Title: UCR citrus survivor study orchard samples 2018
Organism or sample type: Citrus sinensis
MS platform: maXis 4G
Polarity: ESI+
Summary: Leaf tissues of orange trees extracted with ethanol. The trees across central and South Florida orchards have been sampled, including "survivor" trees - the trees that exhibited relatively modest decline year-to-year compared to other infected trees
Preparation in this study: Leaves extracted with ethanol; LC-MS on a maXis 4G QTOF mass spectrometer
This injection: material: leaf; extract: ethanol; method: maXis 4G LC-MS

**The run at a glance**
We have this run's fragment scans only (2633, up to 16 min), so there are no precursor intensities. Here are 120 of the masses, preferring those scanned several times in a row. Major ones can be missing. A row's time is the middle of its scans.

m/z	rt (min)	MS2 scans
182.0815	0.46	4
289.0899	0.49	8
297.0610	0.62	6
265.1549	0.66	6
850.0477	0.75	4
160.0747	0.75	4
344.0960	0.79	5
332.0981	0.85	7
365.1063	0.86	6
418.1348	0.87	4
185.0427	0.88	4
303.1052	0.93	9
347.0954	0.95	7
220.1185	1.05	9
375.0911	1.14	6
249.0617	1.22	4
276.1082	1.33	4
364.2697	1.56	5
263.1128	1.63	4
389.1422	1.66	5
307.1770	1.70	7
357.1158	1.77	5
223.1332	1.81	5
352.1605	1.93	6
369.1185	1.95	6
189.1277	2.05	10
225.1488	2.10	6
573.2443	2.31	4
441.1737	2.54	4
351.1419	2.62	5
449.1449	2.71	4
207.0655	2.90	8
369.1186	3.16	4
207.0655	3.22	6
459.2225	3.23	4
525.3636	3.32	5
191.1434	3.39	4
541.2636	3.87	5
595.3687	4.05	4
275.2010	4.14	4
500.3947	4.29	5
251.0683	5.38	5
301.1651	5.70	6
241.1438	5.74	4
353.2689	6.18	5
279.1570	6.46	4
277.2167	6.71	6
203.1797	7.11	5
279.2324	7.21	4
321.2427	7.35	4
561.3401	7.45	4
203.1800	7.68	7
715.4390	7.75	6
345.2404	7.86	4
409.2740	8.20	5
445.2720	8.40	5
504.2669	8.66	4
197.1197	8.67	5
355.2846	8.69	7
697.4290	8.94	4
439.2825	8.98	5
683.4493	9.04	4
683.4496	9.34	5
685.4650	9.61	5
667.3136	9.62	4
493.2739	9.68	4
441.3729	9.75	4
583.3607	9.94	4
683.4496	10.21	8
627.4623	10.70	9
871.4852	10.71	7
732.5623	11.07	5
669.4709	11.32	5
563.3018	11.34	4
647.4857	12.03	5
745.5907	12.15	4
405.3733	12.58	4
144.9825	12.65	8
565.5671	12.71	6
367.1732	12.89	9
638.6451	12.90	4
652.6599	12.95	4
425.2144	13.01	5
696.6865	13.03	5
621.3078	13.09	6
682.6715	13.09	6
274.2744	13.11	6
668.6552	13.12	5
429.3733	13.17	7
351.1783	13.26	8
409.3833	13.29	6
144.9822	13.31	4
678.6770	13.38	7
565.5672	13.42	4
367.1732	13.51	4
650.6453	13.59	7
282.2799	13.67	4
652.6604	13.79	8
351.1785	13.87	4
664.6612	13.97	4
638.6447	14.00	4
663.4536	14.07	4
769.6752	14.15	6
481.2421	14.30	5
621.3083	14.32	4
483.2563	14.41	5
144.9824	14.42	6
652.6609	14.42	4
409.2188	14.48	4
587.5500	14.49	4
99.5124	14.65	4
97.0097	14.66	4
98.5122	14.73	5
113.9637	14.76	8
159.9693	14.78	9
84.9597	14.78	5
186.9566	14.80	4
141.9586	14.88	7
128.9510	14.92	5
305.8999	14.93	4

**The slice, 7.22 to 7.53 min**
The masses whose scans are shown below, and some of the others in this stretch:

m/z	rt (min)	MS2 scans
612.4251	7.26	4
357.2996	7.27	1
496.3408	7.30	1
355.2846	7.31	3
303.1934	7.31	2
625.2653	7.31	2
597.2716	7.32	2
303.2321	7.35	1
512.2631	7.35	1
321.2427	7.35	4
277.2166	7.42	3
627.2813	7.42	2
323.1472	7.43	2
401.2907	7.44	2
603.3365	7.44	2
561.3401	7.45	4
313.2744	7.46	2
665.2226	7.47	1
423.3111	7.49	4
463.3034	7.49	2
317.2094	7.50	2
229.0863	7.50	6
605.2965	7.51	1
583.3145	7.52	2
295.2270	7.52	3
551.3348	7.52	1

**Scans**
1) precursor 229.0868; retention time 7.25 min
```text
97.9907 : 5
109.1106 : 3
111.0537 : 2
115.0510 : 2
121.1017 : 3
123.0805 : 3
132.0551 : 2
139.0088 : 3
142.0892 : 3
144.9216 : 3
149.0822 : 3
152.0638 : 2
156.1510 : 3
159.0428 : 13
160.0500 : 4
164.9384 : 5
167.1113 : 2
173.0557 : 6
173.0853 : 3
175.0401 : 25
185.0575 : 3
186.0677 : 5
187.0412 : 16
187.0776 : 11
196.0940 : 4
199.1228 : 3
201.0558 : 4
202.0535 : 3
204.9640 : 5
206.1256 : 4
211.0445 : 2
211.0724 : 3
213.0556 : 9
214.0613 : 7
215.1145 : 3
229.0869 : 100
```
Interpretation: Best ion formula, uncertain: C14H13O3+.

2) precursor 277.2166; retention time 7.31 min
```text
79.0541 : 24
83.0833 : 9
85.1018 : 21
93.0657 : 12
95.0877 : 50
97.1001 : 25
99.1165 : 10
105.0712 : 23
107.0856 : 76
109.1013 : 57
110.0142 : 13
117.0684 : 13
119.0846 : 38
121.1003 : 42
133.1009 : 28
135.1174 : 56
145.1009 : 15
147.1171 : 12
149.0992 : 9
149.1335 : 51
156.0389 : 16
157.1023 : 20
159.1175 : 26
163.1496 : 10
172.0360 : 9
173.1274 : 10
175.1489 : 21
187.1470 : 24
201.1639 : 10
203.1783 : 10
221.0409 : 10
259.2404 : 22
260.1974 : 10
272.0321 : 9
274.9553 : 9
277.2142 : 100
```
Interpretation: Candidate ion formulas, none certain: C18H29O2+ 0.55. Under C18H29O2+: fragments: 201.1639 C15H21+, 175.1489 C13H19+, 159.1175 C12H15+, 149.1335 C11H17+, 147.1171 C11H15+, 145.1009 C11H13+, 135.1174 C10H15+, 133.1009 C10H13+, 121.1003 C9H13+, 109.1013 C8H13+, 107.0856 C8H11+, 99.1165 C7H15+, 85.1018 C6H13+, 79.0541 C6H7+. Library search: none.

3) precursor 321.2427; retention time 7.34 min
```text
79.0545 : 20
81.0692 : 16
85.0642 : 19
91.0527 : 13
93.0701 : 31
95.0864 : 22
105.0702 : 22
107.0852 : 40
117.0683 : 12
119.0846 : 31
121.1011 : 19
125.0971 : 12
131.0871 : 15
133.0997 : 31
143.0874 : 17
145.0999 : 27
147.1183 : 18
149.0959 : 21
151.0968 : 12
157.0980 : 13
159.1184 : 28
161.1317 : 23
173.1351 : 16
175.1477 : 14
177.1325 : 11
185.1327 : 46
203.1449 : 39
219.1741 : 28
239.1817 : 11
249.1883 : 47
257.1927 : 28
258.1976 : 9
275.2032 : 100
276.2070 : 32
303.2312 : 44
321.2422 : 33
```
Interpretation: Ion formula C20H33O3+; adduct and structure open. A better scan would help confirm this.

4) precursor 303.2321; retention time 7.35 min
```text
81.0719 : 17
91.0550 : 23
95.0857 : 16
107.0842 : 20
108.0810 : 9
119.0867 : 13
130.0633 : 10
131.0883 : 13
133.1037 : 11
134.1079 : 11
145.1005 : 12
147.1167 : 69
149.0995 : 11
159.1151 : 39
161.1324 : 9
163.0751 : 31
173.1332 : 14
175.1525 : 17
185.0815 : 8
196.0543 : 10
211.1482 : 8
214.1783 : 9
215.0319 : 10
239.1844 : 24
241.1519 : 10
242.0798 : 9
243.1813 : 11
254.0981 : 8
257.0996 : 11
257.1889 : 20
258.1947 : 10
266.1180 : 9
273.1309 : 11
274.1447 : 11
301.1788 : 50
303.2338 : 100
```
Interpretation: Ion formula C20H31O2+; adduct and structure open.

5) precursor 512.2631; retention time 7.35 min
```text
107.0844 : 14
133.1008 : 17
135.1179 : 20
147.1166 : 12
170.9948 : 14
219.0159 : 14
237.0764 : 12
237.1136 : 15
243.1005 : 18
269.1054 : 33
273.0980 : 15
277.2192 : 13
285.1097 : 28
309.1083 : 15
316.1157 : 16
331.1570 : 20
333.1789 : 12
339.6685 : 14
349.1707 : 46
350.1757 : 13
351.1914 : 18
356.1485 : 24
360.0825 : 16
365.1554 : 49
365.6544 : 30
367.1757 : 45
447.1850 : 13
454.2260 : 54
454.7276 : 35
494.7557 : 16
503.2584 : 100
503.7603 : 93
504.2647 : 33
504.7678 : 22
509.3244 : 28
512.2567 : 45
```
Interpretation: Small ions: 147.1166 C11H15+, 133.1008 C10H13+. Formula: undetermined. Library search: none.

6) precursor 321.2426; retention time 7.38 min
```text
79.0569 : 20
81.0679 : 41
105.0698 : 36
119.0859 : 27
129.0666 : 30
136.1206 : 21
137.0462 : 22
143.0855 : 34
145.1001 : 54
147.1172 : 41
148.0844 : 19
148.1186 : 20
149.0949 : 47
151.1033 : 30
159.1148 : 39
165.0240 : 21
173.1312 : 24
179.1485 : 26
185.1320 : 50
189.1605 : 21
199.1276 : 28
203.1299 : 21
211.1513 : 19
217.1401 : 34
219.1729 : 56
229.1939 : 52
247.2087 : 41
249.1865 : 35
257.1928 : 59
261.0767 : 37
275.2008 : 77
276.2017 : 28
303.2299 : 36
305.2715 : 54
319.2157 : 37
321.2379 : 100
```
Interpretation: Mass differences fit C2H6O to 275.2008. Small ions: 147.1172 C11H15+, 119.0859 C9H11+, 105.0698 C8H9+. Formula: undetermined. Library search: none.

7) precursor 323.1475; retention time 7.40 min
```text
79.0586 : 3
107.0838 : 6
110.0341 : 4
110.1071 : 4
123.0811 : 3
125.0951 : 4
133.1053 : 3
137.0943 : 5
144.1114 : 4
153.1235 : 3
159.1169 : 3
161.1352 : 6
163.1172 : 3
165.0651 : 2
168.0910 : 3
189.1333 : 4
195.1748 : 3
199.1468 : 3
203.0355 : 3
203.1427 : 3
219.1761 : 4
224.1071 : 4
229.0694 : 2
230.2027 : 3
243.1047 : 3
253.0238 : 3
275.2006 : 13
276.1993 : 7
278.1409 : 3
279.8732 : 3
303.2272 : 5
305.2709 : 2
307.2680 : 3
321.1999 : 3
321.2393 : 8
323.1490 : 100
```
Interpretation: Small ions: 159.1169 C12H15+, 123.0811 C8H11O+. Formula: undetermined. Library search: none.

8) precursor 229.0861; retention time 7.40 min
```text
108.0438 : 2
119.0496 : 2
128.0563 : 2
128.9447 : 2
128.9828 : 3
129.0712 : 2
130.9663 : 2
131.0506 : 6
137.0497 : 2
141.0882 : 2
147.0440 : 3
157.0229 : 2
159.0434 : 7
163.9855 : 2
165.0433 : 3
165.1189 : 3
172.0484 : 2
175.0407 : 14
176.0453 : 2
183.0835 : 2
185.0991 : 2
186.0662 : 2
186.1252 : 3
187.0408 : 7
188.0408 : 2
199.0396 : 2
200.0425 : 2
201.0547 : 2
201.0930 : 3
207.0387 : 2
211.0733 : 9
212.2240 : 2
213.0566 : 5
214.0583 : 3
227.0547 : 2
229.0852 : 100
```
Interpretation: Ion formula C14H13O3+; adduct and structure open.

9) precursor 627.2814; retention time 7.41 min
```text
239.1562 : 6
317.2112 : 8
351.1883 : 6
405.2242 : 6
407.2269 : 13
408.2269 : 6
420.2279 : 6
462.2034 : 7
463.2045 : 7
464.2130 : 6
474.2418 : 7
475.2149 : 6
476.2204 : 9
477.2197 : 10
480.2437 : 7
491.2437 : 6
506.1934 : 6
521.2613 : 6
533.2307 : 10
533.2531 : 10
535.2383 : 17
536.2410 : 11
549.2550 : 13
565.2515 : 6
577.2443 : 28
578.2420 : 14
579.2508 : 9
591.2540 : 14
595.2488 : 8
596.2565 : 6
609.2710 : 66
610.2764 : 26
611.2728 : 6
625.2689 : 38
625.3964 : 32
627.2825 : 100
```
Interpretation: Likely formula C35H38N4O7 ([M+H]+, ion C35H39N4O7+).

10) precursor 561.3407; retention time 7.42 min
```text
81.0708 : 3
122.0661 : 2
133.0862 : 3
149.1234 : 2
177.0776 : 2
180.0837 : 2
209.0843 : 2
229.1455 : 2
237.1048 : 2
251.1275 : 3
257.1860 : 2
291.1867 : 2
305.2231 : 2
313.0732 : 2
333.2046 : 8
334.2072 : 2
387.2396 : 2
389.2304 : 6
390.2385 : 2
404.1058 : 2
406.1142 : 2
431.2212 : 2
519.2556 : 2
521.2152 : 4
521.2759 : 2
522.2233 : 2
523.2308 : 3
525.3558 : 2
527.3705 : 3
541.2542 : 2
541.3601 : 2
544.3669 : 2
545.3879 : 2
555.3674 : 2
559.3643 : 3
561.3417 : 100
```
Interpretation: Best ion formula, uncertain: C30H50NaO8+.

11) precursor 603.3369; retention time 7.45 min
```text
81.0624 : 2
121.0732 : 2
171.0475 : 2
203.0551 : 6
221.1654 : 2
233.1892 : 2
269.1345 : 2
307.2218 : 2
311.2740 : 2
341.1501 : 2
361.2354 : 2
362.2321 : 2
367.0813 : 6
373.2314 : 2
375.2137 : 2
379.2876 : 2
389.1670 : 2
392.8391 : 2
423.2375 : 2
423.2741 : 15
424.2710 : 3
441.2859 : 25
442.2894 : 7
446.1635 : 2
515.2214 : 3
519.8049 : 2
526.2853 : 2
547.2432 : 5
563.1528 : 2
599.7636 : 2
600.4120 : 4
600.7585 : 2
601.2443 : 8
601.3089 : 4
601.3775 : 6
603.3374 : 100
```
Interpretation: Best ion formula, uncertain: C28H52NaO12+. A better scan would help confirm this.

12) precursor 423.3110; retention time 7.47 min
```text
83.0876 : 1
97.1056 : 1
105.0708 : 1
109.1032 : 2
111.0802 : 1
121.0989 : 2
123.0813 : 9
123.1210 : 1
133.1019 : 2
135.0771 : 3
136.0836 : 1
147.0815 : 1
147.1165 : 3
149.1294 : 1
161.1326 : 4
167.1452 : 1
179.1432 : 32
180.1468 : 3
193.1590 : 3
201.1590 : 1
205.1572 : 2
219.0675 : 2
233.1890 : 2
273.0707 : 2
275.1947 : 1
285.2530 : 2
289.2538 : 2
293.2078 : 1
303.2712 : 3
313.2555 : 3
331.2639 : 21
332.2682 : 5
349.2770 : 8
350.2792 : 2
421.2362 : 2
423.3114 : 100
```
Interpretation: Likely formula C25H42O5 ([M+H]+, ion C25H43O5+). Estimated probability 0.88.
Peak assignments: 423.3114 = C25H43O5+ precursor; 331.2639 = C22H35O2+ (C3H8O3 lost); 289.2538 = C20H33O+; 193.1590 = C13H21O+; 179.1432 = C12H19O+; 161.1326 = C12H17+; 147.1165 = C11H15+; 133.1019 = C10H13+; 123.0813 = C8H11O+; 111.0802 = C7H11O+

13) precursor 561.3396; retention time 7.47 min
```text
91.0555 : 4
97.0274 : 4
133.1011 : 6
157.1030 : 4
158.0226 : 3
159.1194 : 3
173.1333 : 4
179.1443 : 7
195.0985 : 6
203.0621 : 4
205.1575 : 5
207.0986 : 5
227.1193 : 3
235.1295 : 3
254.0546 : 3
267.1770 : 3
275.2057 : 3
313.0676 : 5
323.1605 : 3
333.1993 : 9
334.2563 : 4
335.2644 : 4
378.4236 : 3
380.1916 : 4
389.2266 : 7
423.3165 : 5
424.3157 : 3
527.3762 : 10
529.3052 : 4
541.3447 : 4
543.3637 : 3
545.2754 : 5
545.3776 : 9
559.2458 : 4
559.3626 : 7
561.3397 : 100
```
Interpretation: Best ion formula, uncertain: C30H50NaO8+. A better scan would help confirm this.

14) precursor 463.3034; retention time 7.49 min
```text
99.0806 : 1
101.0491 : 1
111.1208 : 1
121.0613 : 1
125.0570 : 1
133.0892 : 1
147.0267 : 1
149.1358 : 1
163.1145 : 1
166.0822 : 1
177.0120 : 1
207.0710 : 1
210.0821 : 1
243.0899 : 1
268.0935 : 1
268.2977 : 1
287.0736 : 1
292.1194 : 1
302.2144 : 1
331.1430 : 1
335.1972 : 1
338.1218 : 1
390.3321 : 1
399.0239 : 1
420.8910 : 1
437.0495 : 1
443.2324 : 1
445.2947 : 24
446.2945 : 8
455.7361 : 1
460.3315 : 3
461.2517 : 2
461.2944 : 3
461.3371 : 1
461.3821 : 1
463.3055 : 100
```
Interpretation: Best ion formula, uncertain: C25H44NaO6+.

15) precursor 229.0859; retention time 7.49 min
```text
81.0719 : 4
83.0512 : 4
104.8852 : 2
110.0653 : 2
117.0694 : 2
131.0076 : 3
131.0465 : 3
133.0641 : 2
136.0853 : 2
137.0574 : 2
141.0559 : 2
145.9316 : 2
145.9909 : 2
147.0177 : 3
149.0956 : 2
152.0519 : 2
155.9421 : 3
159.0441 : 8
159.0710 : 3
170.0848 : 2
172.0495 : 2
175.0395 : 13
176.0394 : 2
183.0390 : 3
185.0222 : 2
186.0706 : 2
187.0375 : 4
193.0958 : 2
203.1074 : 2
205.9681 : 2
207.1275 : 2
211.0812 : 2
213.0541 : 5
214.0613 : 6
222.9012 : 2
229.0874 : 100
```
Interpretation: Ion formula C14H13O3+; adduct and structure open.

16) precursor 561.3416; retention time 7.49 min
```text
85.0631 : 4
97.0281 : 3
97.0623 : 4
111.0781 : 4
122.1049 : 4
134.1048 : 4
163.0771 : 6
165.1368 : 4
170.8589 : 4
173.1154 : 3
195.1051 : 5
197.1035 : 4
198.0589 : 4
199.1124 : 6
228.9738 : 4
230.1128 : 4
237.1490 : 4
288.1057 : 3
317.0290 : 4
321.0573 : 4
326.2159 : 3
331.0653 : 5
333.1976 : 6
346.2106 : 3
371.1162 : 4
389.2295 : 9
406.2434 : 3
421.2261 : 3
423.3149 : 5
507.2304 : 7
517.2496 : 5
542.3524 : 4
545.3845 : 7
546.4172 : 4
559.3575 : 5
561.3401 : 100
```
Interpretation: Best ion formula, uncertain: C30H50NaO8+. A better scan would help confirm this.

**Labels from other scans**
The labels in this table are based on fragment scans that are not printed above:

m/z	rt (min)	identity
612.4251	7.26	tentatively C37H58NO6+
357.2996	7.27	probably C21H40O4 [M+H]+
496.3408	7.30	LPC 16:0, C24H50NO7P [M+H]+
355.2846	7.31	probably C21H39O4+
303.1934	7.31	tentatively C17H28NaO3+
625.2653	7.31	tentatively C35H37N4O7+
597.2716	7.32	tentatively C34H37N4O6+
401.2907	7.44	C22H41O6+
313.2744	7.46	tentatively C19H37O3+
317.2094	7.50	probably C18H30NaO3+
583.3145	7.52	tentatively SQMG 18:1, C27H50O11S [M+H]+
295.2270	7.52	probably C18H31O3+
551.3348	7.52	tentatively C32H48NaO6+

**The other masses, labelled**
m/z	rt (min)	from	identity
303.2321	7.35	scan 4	probably C20H31O2+
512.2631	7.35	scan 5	unknown
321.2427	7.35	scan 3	probably C20H33O3+
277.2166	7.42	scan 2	unknown
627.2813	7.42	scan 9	probably C35H38N4O7 [M+H]+
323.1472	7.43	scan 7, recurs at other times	unknown (perhaps background, or a peak's tail)
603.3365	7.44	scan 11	tentatively C28H52NaO12+
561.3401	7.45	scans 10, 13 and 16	tentatively C30H50NaO8+
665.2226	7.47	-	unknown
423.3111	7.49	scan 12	probably C25H42O5 [M+H]+
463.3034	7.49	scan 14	tentatively C25H44NaO6+
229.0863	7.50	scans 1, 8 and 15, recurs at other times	tentatively C14H13O3+ (perhaps background, or a peak's tail)
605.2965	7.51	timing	probably [M+Na]+ of the molecule that gives 583.3145 (tentatively SQMG 18:1)

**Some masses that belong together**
- At 7.52 min, 2 masses probably come from one molecule, tentatively SQMG 18:1 (C27H50O11S): 583.3145 [M+H]+ and 605.2965 [M+Na]+.